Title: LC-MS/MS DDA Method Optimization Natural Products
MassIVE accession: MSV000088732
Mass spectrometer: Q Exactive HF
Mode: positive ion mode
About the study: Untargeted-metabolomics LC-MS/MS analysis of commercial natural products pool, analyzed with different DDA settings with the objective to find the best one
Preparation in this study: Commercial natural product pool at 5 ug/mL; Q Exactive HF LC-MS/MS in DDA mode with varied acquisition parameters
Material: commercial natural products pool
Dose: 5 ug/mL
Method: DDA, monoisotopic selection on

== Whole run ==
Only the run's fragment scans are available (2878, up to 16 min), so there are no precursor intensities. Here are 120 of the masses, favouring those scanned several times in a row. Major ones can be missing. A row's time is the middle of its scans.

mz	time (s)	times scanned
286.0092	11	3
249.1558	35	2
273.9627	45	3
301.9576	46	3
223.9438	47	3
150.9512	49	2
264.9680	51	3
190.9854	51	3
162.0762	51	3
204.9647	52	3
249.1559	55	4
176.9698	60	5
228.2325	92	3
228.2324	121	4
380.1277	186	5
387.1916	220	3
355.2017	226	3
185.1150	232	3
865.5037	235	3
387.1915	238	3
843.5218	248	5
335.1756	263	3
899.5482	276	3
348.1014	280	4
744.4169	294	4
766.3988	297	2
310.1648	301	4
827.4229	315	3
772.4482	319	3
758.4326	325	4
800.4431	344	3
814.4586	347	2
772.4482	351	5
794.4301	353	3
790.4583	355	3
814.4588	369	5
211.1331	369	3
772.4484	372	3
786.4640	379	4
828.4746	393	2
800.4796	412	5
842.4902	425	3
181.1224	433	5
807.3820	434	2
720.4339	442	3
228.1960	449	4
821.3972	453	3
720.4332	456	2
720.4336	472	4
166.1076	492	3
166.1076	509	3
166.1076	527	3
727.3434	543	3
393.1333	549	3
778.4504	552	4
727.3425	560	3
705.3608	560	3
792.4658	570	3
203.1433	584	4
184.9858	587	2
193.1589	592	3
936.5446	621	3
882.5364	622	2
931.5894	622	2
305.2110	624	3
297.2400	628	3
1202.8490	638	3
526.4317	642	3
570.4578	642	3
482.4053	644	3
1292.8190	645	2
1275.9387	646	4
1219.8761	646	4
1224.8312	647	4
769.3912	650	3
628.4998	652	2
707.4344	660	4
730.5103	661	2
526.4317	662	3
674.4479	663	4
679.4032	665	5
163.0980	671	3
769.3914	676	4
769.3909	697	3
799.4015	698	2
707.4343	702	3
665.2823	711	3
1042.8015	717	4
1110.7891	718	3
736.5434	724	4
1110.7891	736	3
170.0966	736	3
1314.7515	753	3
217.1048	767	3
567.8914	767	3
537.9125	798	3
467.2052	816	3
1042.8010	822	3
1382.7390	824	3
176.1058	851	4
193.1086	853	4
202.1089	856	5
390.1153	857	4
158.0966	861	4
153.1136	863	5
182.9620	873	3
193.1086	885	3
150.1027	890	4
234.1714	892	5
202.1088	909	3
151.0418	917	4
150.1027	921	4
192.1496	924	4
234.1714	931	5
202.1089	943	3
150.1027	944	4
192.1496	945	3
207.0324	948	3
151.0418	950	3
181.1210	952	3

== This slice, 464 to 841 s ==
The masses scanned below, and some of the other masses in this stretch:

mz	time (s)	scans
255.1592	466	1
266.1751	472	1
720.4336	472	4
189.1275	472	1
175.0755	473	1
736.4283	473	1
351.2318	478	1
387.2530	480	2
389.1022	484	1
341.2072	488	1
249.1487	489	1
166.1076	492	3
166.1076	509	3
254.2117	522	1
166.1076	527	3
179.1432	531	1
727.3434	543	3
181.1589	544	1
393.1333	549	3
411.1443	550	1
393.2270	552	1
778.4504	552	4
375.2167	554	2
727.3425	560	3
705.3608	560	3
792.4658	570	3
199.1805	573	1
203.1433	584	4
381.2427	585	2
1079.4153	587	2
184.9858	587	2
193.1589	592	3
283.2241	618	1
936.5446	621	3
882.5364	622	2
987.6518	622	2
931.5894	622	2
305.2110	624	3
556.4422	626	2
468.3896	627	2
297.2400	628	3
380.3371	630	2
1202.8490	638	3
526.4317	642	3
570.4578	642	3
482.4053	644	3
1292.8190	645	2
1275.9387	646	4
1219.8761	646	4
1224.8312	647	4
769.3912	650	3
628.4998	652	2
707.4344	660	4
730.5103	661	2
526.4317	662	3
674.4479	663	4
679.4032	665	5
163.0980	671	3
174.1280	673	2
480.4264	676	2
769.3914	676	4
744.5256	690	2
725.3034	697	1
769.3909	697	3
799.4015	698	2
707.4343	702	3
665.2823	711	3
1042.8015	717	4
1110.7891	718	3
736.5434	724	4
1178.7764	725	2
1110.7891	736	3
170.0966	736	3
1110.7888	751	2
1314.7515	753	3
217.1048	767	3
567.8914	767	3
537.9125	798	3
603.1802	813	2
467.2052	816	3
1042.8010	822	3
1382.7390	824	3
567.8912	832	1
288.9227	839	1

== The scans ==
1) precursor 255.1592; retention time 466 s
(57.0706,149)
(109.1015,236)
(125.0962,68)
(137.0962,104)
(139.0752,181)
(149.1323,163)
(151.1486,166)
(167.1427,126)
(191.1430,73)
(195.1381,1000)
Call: Ion C14H23O4+, likely [M+H]+ of C14H22O4; structure open. (p = 0.91).
Assigned peaks:
- 57.0706 = C4H9+ (loss of C10H14O4)
- 109.1015 = C8H13+ (loss of C6H10O4)
- 125.0962 = C8H13O+ (loss of C6H10O3)
- 137.0962 = C9H13O+ (loss of C5H10O3)
- 139.0752 = C8H11O2+ (loss of C6H12O2)
- 149.1323 = C11H17+ (loss of C3H6O4)
- 151.1486 = C11H19+ (loss of C3H4O4)
- 167.1427 = C11H19O+ (loss of C3H4O3)
- 191.1430 = C13H19O+ (loss of CH2O2 + H2O)
- 195.1381 = C12H19O2+ (loss of C2H4O2)

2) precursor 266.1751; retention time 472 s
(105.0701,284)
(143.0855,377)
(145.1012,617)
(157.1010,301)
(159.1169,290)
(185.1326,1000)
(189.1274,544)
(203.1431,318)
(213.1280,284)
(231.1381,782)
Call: Ion C15H24NO3+, likely [M+NH4]+ of C15H20O3; structure open. (p = 0.99). Likely class: Prenol lipids.
Chance of each structure for C15H20O3 [M+NH4]+:
- 0.26 parthenolide, C=C1C(=O)OC2C1CCC(C)=CCCC1(C)OC21
- 0.04 C=C1C(=O)OC2CC(C)C(CCC(C)=O)=CCC12
- 0.70 not listed
Assigned peaks:
- 105.0701 = C8H9+ (loss of C7H15NO3)
- 143.0855 = C11H11+
- 145.1012 = C11H13+ (loss of C4H11NO3)
- 157.1010 = C12H13+
- 159.1169 = C12H15+ (loss of C3H9NO3)
- 185.1326 = C14H17+
- 189.1274 = C13H17O+ (loss of C2H7NO2)
- 203.1431 = C14H19O+ (loss of CH5NO2)
- 213.1280 = C15H17O+ (loss of 2 H2O + NH3)
- 231.1381 = C15H19O2+ (loss of H2O + NH3)

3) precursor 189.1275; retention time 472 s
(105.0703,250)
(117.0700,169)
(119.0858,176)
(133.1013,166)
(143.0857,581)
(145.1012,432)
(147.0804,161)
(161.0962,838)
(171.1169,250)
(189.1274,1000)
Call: Composition C13H17O+; not identified further. (p = 1.00).
Assigned peaks:
- 105.0703 = C8H9+ (loss of C5H8O)
- 117.0700 = C9H9+ (loss of C4H8O)
- 119.0858 = C9H11+ (loss of C4H6O)
- 133.1013 = C10H13+ (loss of C3H4O)
- 143.0857 = C11H11+ (loss of C2H6O)
- 145.1012 = C11H13+ (loss of C2H4O)
- 147.0804 = C10H11O+ (loss of C3H6)
- 161.0962 = C11H13O+ (loss of C2H4)
- 171.1169 = C13H15+ (loss of H2O)
- 189.1274 = C13H17O+ precursor

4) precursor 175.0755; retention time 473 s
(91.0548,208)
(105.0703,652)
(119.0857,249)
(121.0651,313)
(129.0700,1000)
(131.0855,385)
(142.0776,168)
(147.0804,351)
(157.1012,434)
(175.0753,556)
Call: Composition C11H11O2+; not identified further. (p = 1.00).
Assigned peaks:
- 91.0548 = C7H7+ (loss of C4H4O2)
- 105.0703 = C8H9+ (loss of C3H2O2)
- 119.0857 = C9H11+ (loss of C2O2)
- 121.0651 = C8H9O+ (loss of C3H2O)
- 129.0700 = C10H9+ (loss of CH2O2)
- 131.0855 = C10H11+ (loss of CO2)
- 147.0804 = C10H11O+ (loss of CO)
- 175.0753 = C11H11O2+ precursor

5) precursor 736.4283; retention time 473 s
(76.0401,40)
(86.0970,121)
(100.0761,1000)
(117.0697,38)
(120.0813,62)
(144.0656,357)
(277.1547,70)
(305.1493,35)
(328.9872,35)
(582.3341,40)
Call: Ion C40H58N5O8+, likely [M+H]+ of C40H57N5O8; structure open. (p = 0.97).
Chance of each structure:
- 0.12 CC(C)CC(NC(=O)C(CCc1ccccc1)NC(=O)C[N+]1([O-])CCOCC1)C(=O)NC(Cc1ccccc1)C(=O)NC(CC(C)C)C(=O)C1(C)CO1 as [M+H]+ (in silico)
- 0.04 CC(C)CC(NC(=O)C(CCc1ccccc1)NC(=O)CN1CCOCC1)C(=O)NC(Cc1ccccc1)C(=O)NC(CC(C)C)C(=O)C1(CO)CO1 as [M+H]+
- 0.03 COC(=O)C=CC(CC(C)C)NC(=O)C(Cc1ccccc1)NC(=O)C(CC(C)C)NC(=O)C(CCc1ccccc1)NC(=O)C[N+]1([O-])CCOCC1 as [M+H]+ (in silico)
- 0.03 CC(C)CC(NC(=O)C(CCc1ccccc1)NC(=O)C[N+]1([O-])CCOCC1)C(=O)NC(Cc1ccccc1)C(=O)NC(CC(C)C)C(=O)C(C)(O)CO as [M+H-H2O]+ (in silico)
- 0.78 not listed
Assigned peaks:
- 86.0970 = C5H12N+
- 100.0761 = C5H10NO+
- 120.0813 = C8H10N+
- 144.0656 = C6H10NO3+
- 277.1547 = C15H21N2O3+

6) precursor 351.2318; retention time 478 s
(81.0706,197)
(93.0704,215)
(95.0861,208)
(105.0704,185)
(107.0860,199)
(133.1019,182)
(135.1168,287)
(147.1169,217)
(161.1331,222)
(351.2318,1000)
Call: Tentatively Bufalin, CC12CCC(O)CC1CCC1C2CCC2(C)C(c3ccc(=O)oc3)CCC12O (C24H34O4, [M+H-2H2O]+). (p = 0.51).
Chance of each structure:
- 0.51 Bufalin, CC12CCC(O)CC1CCC1C2CCC2(C)C(c3ccc(=O)oc3)CCC12O as [M+H-2H2O]+
- 0.21 CC12CCC3C(CCC4CC(O)CCC43C)C1CC=C2c1ccc(=O)oc1 as [M+H-H2O]+
- 0.07 CC12CCC(O)CC1CCC1C2CCC2(C)C3CCC12OC=C3C=CC(=O)O as [M+H-2H2O]+
- 0.05 CC12CCC(O)CC1CCC1C2CCC2(C)C1CC(O)C2c1ccc(=O)oc1 as [M+H-2H2O]+
- 0.16 not listed
Assigned peaks:
- 81.0706 = C6H9+
- 93.0704 = C7H9+
- 95.0861 = C7H11+
- 105.0704 = C8H9+
- 107.0860 = C8H11+
- 133.1019 = C10H13+
- 135.1168 = C10H15+
- 147.1169 = C11H15+
- 161.1331 = C12H17+ (loss of C12H14O2)
- 351.2318 = C24H31O2+ precursor

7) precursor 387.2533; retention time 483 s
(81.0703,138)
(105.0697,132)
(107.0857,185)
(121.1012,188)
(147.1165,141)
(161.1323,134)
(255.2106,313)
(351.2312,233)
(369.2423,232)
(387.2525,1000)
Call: Appears at about the same time as scan 6, and together they fit one molecule, C24H34O4, as [M+H-2H2O]+ there and [M+H]+ here. [M+H]+ of Bufalin (C24H34O4); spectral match. CC12CCC(O)CC1CCC1C2CCC2(C)C(c3ccc(=O)oc3)CCC12O. Class: Lipids and lipid-like molecules / Steroids and steroid derivatives.
Assigned peaks:
- 81.0703 = C6H9+
- 105.0697 = C8H9+
- 107.0857 = C8H11+
- 121.1012 = C9H13+
- 147.1165 = C11H15+
- 161.1323 = C12H17+
- 255.2106 = C19H27+ (loss of C5H8O4)
- 369.2423 = C24H33O3+ (loss of H2O)
- 387.2525 = C24H35O4+ precursor

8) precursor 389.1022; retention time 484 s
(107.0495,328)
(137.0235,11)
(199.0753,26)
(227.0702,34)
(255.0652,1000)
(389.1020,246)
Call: Ion C23H17O6+, likely [M+H]+ of C23H16O6; structure open. (p = 0.99). Likely class: Isoflavonoids.
Assigned peaks:
- 107.0495 = C7H7O+
- 255.0652 = C15H11O4+ (loss of C8H6O2)
- 389.1020 = C23H17O6+ precursor

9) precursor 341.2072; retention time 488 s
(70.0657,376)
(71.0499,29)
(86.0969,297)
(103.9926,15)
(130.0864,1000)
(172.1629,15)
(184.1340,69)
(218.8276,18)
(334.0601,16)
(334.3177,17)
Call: Ion C17H29N2O5+, likely [M+H]+ of C17H28N2O5; structure open. (p = 0.98). Likely class: Carboxylic acids and derivatives.
Assigned peaks:
- 70.0657 = C4H8N+
- 86.0969 = C5H12N+
- 130.0864 = C6H12NO2+
- 184.1340 = C10H18NO2+ (loss of C7H11NO3)

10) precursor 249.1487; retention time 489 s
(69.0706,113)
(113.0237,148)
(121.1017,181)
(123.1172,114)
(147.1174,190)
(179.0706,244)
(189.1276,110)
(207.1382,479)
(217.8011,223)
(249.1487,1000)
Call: Composition C15H21O3+; not identified further. (p = 1.00).
Assigned peaks:
- 69.0706 = C5H9+ (loss of C10H12O3)
- 113.0237 = C5H5O3+ (loss of C10H16)
- 121.1017 = C9H13+ (loss of C6H8O3)
- 123.1172 = C9H15+ (loss of C6H6O3)
- 147.1174 = C11H15+ (loss of C4H6O3)
- 179.0706 = C10H11O3+ (loss of C5H10)
- 189.1276 = C13H17O+ (loss of C2H4O2)
- 207.1382 = C13H19O2+ (loss of C2H2O)
- 249.1487 = C15H21O3+ precursor

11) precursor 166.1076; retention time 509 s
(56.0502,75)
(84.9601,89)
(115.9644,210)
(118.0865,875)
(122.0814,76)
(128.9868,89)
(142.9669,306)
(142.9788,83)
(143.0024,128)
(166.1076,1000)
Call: Composition C6H16NO4+; not identified further. (p = 0.93).
Chance of each structure for C6H15NO4 [M+H]+:
- 0.48 2-hydroxy-N,N-bis(2-hydroxyethyl)ethanamine oxide, [O-][N+](CCO)(CCO)CCO
- 0.52 not listed
Assigned peaks:
- 56.0502 = C3H6N+
- 118.0865 = C5H12NO2+ (loss of CH4O2)
- 122.0814 = C4H12NO3+ (loss of C2H4O)
- 166.1076 = C6H16NO4+ precursor

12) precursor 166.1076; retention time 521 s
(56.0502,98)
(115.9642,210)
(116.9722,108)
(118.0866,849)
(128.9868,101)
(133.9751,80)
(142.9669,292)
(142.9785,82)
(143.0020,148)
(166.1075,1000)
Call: Composition C6H16NO4+; not identified further. (p = 0.93).
Chance of each structure for C6H15NO4 [M+H]+:
- 0.48 2-hydroxy-N,N-bis(2-hydroxyethyl)ethanamine oxide, [O-][N+](CCO)(CCO)CCO
- 0.52 not listed
Assigned peaks:
- 56.0502 = C3H6N+
- 118.0866 = C5H12NO2+ (loss of CH4O2)
- 166.1075 = C6H16NO4+ precursor

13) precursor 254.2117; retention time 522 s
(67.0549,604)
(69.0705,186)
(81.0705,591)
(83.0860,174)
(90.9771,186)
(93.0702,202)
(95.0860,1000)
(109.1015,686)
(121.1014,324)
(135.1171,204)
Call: Composition C15H28NO2+; not identified further. (p = 1.00).
Assigned peaks:
- 67.0549 = C5H7+ (loss of C10H21NO2)
- 69.0705 = C5H9+ (loss of C10H19NO2)
- 81.0705 = C6H9+ (loss of C9H19NO2)
- 83.0860 = C6H11+ (loss of C9H17NO2)
- 93.0702 = C7H9+ (loss of C8H19NO2)
- 95.0860 = C7H11+ (loss of C8H17NO2)
- 109.1015 = C8H13+ (loss of C7H15NO2)
- 121.1014 = C9H13+ (loss of C6H15NO2)
- 135.1171 = C10H15+ (loss of C5H13NO2)

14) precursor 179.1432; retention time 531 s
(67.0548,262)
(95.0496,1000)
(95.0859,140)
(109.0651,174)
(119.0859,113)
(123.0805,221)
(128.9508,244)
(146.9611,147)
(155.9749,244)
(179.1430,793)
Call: Composition C12H19O+; not identified further. (p = 1.00).
Assigned peaks:
- 67.0548 = C5H7+ (loss of C7H12O)
- 95.0496 = C6H7O+ (loss of C6H12)
- 95.0859 = C7H11+ (loss of C5H8O)
- 109.0651 = C7H9O+ (loss of C5H10)
- 119.0859 = C9H11+ (loss of C3H8O)
- 123.0805 = C8H11O+ (loss of C4H8)
- 179.1430 = C12H19O+ precursor

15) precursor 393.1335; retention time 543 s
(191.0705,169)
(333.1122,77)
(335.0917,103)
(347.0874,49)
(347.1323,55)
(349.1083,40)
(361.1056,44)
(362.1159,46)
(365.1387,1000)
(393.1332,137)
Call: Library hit: Tephrosin; C23H22O7; [M+H-H2O]+; COc1cc2c(cc1OC)C1(O)C(=O)c3ccc4c(c3OC1CO2)C=CC(C)(C)O4. Alternative with the same formula: [IIN-based: Match] (C=C(C)C1Cc2c(ccc3c2OC2COc4cc(OC)c(OC)cc4C2(O)C3=O)O1). Class: Phenylpropanoids and polyketides > Isoflavonoids.
Assigned peaks:
- 191.0705 = C11H11O3+
- 333.1122 = C21H17O4+ (loss of C2H4O2)
- 335.0917 = C20H15O5+ (loss of C3H6O)
- 349.1083 = C21H17O5+ (loss of C2H4O)
- 365.1387 = C22H21O5+ (loss of CO)
- 393.1332 = C23H21O6+ precursor

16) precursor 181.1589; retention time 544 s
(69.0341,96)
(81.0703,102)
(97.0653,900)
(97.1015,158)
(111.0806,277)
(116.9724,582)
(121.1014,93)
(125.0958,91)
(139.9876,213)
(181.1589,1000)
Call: Composition C12H21O+; not identified further. (p = 1.00). Likely class: Organooxygen compounds.
Assigned peaks:
- 69.0341 = C4H5O+ (loss of C8H16)
- 81.0703 = C6H9+ (loss of C6H12O)
- 97.0653 = C6H9O+ (loss of C6H12)
- 97.1015 = C7H13+ (loss of C5H8O)
- 111.0806 = C7H11O+ (loss of C5H10)
- 121.1014 = C9H13+ (loss of C3H8O)
- 125.0958 = C8H13O+ (loss of C4H8)
- 181.1589 = C12H21O+ precursor

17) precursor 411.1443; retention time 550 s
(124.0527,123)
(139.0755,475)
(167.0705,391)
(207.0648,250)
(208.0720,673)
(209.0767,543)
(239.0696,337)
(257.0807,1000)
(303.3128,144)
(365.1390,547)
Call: Appears at about the same time as scan 15, and together they fit one molecule, C23H22O7, as [M+H-H2O]+ there and [M+H]+ here. That would make the ion C23H23O7+.
Chance of each structure for C23H22O7 [M+H]+:
- 0.28 Tephrosin, COc1cc2c(cc1OC)C1(O)C(=O)c3ccc4c(c3OC1CO2)C=CC(C)(C)O4
- 0.12 alpha-Toxicarol, COc1cc2c(cc1OC)C1C(=O)c3c(O)cc4c(c3OC1CO2)C=CC(C)(C)O4
- 0.09 [IIN-based: Match], C=C(C)C1Cc2c(ccc3c2OC2COc4cc(OC)c(OC)cc4C2(O)C3=O)O1
- 0.08 COc1cc2c(cc1OC)C1C(=O)c3ccc4c(c3OC1C(O)O2)C=CC(C)(C)O4
- 0.07 Sarcolobine, COc1cc2c(cc1OC)C1(O)C(=O)c3ccc4c(c3OC1CO2)C1C(O4)C1(C)C
- 0.36 not listed
Assigned peaks:
- 124.0527 = C7H8O2+•
- 139.0755 = C8H11O2+
- 167.0705 = C9H11O3+
- 207.0648 = C11H11O4+
- 257.0807 = C15H13O4+ (loss of C8H10O3)
- 365.1390 = C22H21O5+ (loss of CH2O2)

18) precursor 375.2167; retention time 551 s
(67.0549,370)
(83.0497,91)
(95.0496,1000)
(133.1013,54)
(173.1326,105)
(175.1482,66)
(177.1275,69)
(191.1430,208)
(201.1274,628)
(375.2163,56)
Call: Composition C22H31O5+; not identified further. (p = 1.00). Likely class: Prenol lipids.
Assigned peaks:
- 67.0549 = C5H7+
- 83.0497 = C5H7O+
- 95.0496 = C6H7O+
- 133.1013 = C10H13+
- 173.1326 = C13H17+
- 175.1482 = C13H19+
- 177.1275 = C12H17O+ (loss of C10H14O4)
- 191.1430 = C13H19O+ (loss of C9H12O4)
- 201.1274 = C14H17O+ (loss of C8H14O4)
- 375.2163 = C22H31O5+ precursor

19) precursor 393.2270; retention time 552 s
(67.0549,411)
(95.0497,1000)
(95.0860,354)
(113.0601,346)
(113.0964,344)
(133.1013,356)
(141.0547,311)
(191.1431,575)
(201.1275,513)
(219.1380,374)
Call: C22H34O7, seen as [M+H-H2O]+. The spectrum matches Forskolin, C=CC1(C)CC(=O)C2(O)C(C)(O1)C(OC(C)=O)C(O)C1C(C)(C)CCC(O)C12C (MSI level 2). Compound class: Prenol lipids.
Assigned peaks:
- 67.0549 = C5H7+
- 95.0497 = C6H7O+
- 95.0860 = C7H11+
- 113.0601 = C6H9O2+
- 113.0964 = C7H13O+
- 133.1013 = C10H13+
- 141.0547 = C7H9O3+
- 191.1431 = C13H19O+
- 201.1275 = C14H17O+ (loss of C8H16O5)
- 219.1380 = C14H19O2+ (loss of C8H14O4)

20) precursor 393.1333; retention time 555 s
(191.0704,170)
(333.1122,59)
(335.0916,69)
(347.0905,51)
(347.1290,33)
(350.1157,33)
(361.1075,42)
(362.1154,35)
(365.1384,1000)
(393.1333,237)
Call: C23H22O7, seen as [M+H-H2O]+. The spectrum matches Tephrosin, COc1cc2c(cc1OC)C1(O)C(=O)c3ccc4c(c3OC1CO2)C=CC(C)(C)O4 (MSI level 2). Alternative with the same formula: Sarcolobine (COc1cc2c(cc1OC)C1(O)C(=O)c3ccc4c(c3OC1CO2)C1C(O4)C1(C)C). Class: Isoflavonoids.
Assigned peaks:
- 191.0704 = C11H11O3+
- 333.1122 = C21H17O4+ (loss of C2H4O2)
- 335.0916 = C20H15O5+ (loss of C3H6O)
- 347.1290 = C22H19O4+ (loss of CH2O2)
- 361.1075 = C22H17O5+ (loss of CH4O)
- 365.1384 = C22H21O5+ (loss of CO)
- 393.1333 = C23H21O6+ precursor

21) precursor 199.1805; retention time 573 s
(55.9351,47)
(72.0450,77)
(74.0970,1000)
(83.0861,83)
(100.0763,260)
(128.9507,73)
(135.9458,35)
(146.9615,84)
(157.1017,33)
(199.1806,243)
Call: Ion C11H23N2O+, likely [M+H]+ of C11H22N2O; structure open. (p = 0.96). Likely class: Organic carbonic acids and derivatives.
Chance of each structure for C11H22N2O [M+H]+:
- 0.45 3-cyclohexyl-1,1-diethylurea, CCN(CC)C(=O)NC1CCCCC1
- 0.55 not listed
Assigned peaks:
- 72.0450 = C3H6NO+ (loss of C8H17N)
- 74.0970 = C4H12N+ (loss of C7H11NO)
- 83.0861 = C6H11+ (loss of C5H12N2O)
- 100.0763 = C5H10NO+ (loss of C6H13N)
- 199.1806 = C11H23N2O+ precursor

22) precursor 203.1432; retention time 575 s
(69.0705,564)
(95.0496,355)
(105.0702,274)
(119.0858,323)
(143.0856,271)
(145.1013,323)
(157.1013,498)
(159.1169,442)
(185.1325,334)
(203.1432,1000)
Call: Composition C14H19O+; not identified further. (p = 1.00).
Assigned peaks:
- 69.0705 = C5H9+ (loss of C9H10O)
- 95.0496 = C6H7O+ (loss of C8H12)
- 105.0702 = C8H9+ (loss of C6H10O)
- 119.0858 = C9H11+ (loss of C5H8O)
- 143.0856 = C11H11+ (loss of C3H8O)
- 145.1013 = C11H13+ (loss of C3H6O)
- 157.1013 = C12H13+ (loss of C2H6O)
- 159.1169 = C12H15+ (loss of C2H4O)
- 185.1325 = C14H17+ (loss of H2O)
- 203.1432 = C14H19O+ precursor

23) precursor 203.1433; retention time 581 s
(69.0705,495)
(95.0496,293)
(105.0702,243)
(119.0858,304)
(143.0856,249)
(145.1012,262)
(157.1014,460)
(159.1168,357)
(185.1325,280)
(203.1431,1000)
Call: Composition C14H19O+; not identified further. (p = 1.00).
Assigned peaks:
- 69.0705 = C5H9+ (loss of C9H10O)
- 95.0496 = C6H7O+ (loss of C8H12)
- 105.0702 = C8H9+ (loss of C6H10O)
- 119.0858 = C9H11+ (loss of C5H8O)
- 143.0856 = C11H11+ (loss of C3H8O)
- 145.1012 = C11H13+ (loss of C3H6O)
- 157.1014 = C12H13+ (loss of C2H6O)
- 159.1168 = C12H15+ (loss of C2H4O)
- 185.1325 = C14H17+ (loss of H2O)
- 203.1431 = C14H19O+ precursor

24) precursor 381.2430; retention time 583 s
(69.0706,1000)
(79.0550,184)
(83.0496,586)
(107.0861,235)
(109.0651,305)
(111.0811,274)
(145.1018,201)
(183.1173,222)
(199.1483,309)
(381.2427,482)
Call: Composition C25H33O3+; not identified further. (p = 1.00).
Assigned peaks:
- 69.0706 = C5H9+
- 79.0550 = C6H7+
- 83.0496 = C5H7O+
- 107.0861 = C8H11+
- 109.0651 = C7H9O+
- 111.0811 = C7H11O+
- 145.1018 = C11H13+
- 183.1173 = C14H15+ (loss of C11H18O3)
- 199.1483 = C15H19+ (loss of C10H14O3)
- 381.2427 = C25H33O3+ precursor

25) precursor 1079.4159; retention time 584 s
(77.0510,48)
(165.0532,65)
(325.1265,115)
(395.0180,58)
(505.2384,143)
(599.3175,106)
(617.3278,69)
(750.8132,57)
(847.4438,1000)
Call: Formula C52H74Cl2O18, ion [M+Na]+. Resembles Fidaxomicin (CCc1c(Cl)c(O)c(Cl)c(O)c1C(=O)OC1C(C)OC(OCC2=CC=CCC(O)C(C)=CC(CC)C(OC3OC(C)(C)C(OC(=O)C(C)C)C(O)C3O)C(C)=CC(C)=CCC(C(C)O)OC2=O)C(OC)C1O) but not peak for peak; possibly an isomer. Compound class: Macrolides and analogues.
Assigned peaks:
- 165.0532 = C7H10NaO3+
- 325.1265 = C14H22NaO7+
- 505.2384 = C34H33O4+
- 617.3278 = C38H52Cl2NaO+

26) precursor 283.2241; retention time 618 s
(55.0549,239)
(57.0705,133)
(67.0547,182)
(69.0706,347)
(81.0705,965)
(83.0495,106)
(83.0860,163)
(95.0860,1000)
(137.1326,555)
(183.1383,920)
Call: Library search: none. No formula scored well. Fragments with one fitting formula: 83.0860 C6H11+, 83.0495 C5H7O+, 81.0705 C6H9+, 67.0547 C5H7+.

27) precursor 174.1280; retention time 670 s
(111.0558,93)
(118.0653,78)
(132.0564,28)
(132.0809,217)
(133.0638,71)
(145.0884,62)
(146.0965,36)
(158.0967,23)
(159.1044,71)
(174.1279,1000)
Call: [M+H]+ of C12H15N, probably 2,2,4-Trimethyl-1,2-dihydroquinoline, CC1=CC(C)(C)Nc2ccccc21. (p = 0.84). Likely class: Quinolines and derivatives.
Chance of each structure for C12H15N [M+H]+:
- 0.84 2,2,4-Trimethyl-1,2-dihydroquinoline, CC1=CC(C)(C)Nc2ccccc21
- 0.16 not listed
Assigned peaks:
- 118.0653 = C8H8N+ (loss of C4H8)
- 132.0809 = C9H10N+ (loss of C3H6)
- 145.0884 = C10H11N+•
- 146.0965 = C10H12N+ (loss of C2H4)
- 158.0967 = C11H12N+ (loss of CH4)
- 159.1044 = C11H13N+•
- 174.1279 = C12H16N+ precursor

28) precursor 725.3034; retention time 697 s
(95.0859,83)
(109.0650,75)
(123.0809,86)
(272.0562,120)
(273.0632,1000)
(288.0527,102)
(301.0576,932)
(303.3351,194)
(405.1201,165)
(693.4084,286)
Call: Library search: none. No formula scored well. Fragments with one fitting formula: 123.0809 C8H11O+, 109.0650 C7H9O+, 95.0859 C7H11+.

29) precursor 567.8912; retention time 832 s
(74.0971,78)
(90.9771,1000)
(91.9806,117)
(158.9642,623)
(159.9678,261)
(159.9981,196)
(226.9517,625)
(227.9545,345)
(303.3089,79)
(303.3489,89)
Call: Reads as inorganic or metal-containing ion. (p = 0.80)

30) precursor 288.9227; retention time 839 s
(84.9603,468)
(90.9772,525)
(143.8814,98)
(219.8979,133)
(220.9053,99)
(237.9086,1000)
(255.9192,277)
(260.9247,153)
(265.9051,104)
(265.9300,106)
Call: Reads as inorganic or metal-containing ion. (p = 0.80)

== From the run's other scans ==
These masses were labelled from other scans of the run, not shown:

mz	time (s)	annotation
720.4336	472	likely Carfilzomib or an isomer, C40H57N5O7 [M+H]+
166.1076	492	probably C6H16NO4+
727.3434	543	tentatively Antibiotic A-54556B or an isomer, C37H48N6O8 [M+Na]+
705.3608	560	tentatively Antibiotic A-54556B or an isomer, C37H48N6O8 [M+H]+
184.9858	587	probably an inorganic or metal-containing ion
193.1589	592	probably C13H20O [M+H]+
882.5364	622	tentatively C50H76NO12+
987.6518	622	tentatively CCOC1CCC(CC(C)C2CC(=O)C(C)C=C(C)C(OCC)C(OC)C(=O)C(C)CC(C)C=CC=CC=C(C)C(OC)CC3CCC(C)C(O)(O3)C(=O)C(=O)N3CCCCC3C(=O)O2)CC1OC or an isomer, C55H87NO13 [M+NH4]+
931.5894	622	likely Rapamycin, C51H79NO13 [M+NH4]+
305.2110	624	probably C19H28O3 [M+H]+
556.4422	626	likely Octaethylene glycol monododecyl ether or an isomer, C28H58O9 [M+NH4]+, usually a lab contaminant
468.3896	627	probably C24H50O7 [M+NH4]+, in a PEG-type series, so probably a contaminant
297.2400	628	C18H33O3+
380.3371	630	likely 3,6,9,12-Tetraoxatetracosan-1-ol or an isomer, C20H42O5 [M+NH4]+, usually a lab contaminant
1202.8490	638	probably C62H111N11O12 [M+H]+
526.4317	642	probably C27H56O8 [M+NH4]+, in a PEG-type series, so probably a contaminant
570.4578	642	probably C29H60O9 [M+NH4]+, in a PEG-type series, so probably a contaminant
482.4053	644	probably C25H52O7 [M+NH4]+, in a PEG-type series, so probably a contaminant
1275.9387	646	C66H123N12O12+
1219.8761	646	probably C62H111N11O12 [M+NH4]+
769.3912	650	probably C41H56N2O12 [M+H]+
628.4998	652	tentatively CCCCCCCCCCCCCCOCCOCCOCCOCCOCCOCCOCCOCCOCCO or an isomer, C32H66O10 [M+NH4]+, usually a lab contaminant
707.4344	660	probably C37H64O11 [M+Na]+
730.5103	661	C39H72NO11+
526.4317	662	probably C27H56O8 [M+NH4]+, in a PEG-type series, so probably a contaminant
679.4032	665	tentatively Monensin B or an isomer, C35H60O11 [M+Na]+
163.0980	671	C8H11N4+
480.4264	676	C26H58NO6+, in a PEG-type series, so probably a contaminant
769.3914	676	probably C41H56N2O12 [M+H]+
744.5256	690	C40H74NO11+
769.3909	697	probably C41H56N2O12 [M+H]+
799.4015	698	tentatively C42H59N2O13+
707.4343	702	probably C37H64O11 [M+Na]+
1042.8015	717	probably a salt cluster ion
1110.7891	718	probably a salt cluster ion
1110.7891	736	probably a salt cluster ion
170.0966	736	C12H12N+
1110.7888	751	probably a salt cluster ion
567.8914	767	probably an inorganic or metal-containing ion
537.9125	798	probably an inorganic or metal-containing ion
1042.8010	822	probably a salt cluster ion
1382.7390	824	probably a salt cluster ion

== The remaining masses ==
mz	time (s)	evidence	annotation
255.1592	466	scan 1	probably C14H22O4 [M+H]+
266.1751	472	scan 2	probably C15H20O3 [M+NH4]+
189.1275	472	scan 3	C13H17O+
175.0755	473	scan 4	C11H11O2+
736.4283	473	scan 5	probably C40H57N5O8 [M+H]+
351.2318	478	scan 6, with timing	probably [M+H-2H2O]+ of the molecule that gives 387.2530 (putatively Bufalin)
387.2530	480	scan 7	putatively Bufalin, C24H34O4 [M+H]+
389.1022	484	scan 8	probably C23H16O6 [M+H]+
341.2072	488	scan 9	probably C17H28N2O5 [M+H]+
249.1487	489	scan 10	C15H21O3+
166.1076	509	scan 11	C6H16NO4+
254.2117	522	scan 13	C15H28NO2+
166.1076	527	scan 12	C6H16NO4+
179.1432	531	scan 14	C12H19O+
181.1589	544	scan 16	C12H21O+
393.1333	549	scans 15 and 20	putatively Tephrosin or an isomer, C23H22O7 [M+H-H2O]+
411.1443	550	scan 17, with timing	probably [M+H]+ of the molecule that gives 393.1333 (putatively Tephrosin or an isomer)
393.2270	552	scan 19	putatively Forskolin, C22H34O7 [M+H-H2O]+
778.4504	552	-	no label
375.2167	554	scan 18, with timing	probably [M+H-2H2O]+ of the molecule that gives 393.2270 (putatively Forskolin)
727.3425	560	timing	probably [M+Na]+ of the molecule that gives 705.3608 (tentatively Antibiotic A-54556B or an isomer)
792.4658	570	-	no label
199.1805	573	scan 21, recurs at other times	probably C11H22N2O [M+H]+ (perhaps background, or a peak's tail)
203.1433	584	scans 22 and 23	C14H19O+
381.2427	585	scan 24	C25H33O3+
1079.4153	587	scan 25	tentatively Fidaxomicin or an isomer, C52H74Cl2O18 [M+Na]+
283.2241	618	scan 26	no label
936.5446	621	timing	probably [M+Na]+ of the molecule that gives 931.5894 (likely Rapamycin)
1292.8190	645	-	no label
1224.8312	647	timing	probably [M+Na]+ of the molecule that gives 1219.8761 (C62H111N11O12)
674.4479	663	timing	probably [M+NH4]+ of the molecule that gives 679.4032 (tentatively Monensin B or an isomer)
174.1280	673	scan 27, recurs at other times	likely 2,2,4-Trimethyl-1,2-dihydroquinoline, C12H15N [M+H]+, usually a lab contaminant (perhaps background, or a peak's tail)
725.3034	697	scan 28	no label
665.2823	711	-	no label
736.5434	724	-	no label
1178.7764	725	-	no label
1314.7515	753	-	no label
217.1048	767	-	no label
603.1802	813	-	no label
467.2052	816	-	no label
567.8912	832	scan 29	probably an inorganic or metal-containing ion
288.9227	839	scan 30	probably an inorganic or metal-containing ion

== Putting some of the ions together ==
- At 480 s, 2 masses probably come from one molecule, putatively Bufalin (C24H34O4): 387.2530 [M+H]+ and 351.2318 [M+H-2H2O]+.
- At 549 s, 2 masses probably come from one molecule, putatively Tephrosin or an isomer (C23H22O7): 393.1333 [M+H-H2O]+ and 411.1443 [M+H]+.
- At 552 s, 2 masses probably come from one molecule, putatively Forskolin (C22H34O7): 393.2270 [M+H-H2O]+ and 375.2167 [M+H-2H2O]+.
- At 560 s, 2 masses probably come from one molecule, tentatively Antibiotic A-54556B or an isomer (C37H48N6O8): 705.3608 [M+H]+ and 727.3425 [M+Na]+.
- At 622 s, 2 masses probably come from one molecule, likely Rapamycin (C51H79NO13): 931.5894 [M+NH4]+ and 936.5446 [M+Na]+.
- At 646 s, 2 masses probably come from one molecule, C62H111N11O12: 1219.8761 [M+NH4]+ and 1224.8312 [M+Na]+.
- At 665 s, 2 masses probably come from one molecule, tentatively Monensin B or an isomer (C35H60O11): 679.4032 [M+Na]+ and 674.4479 [M+NH4]+.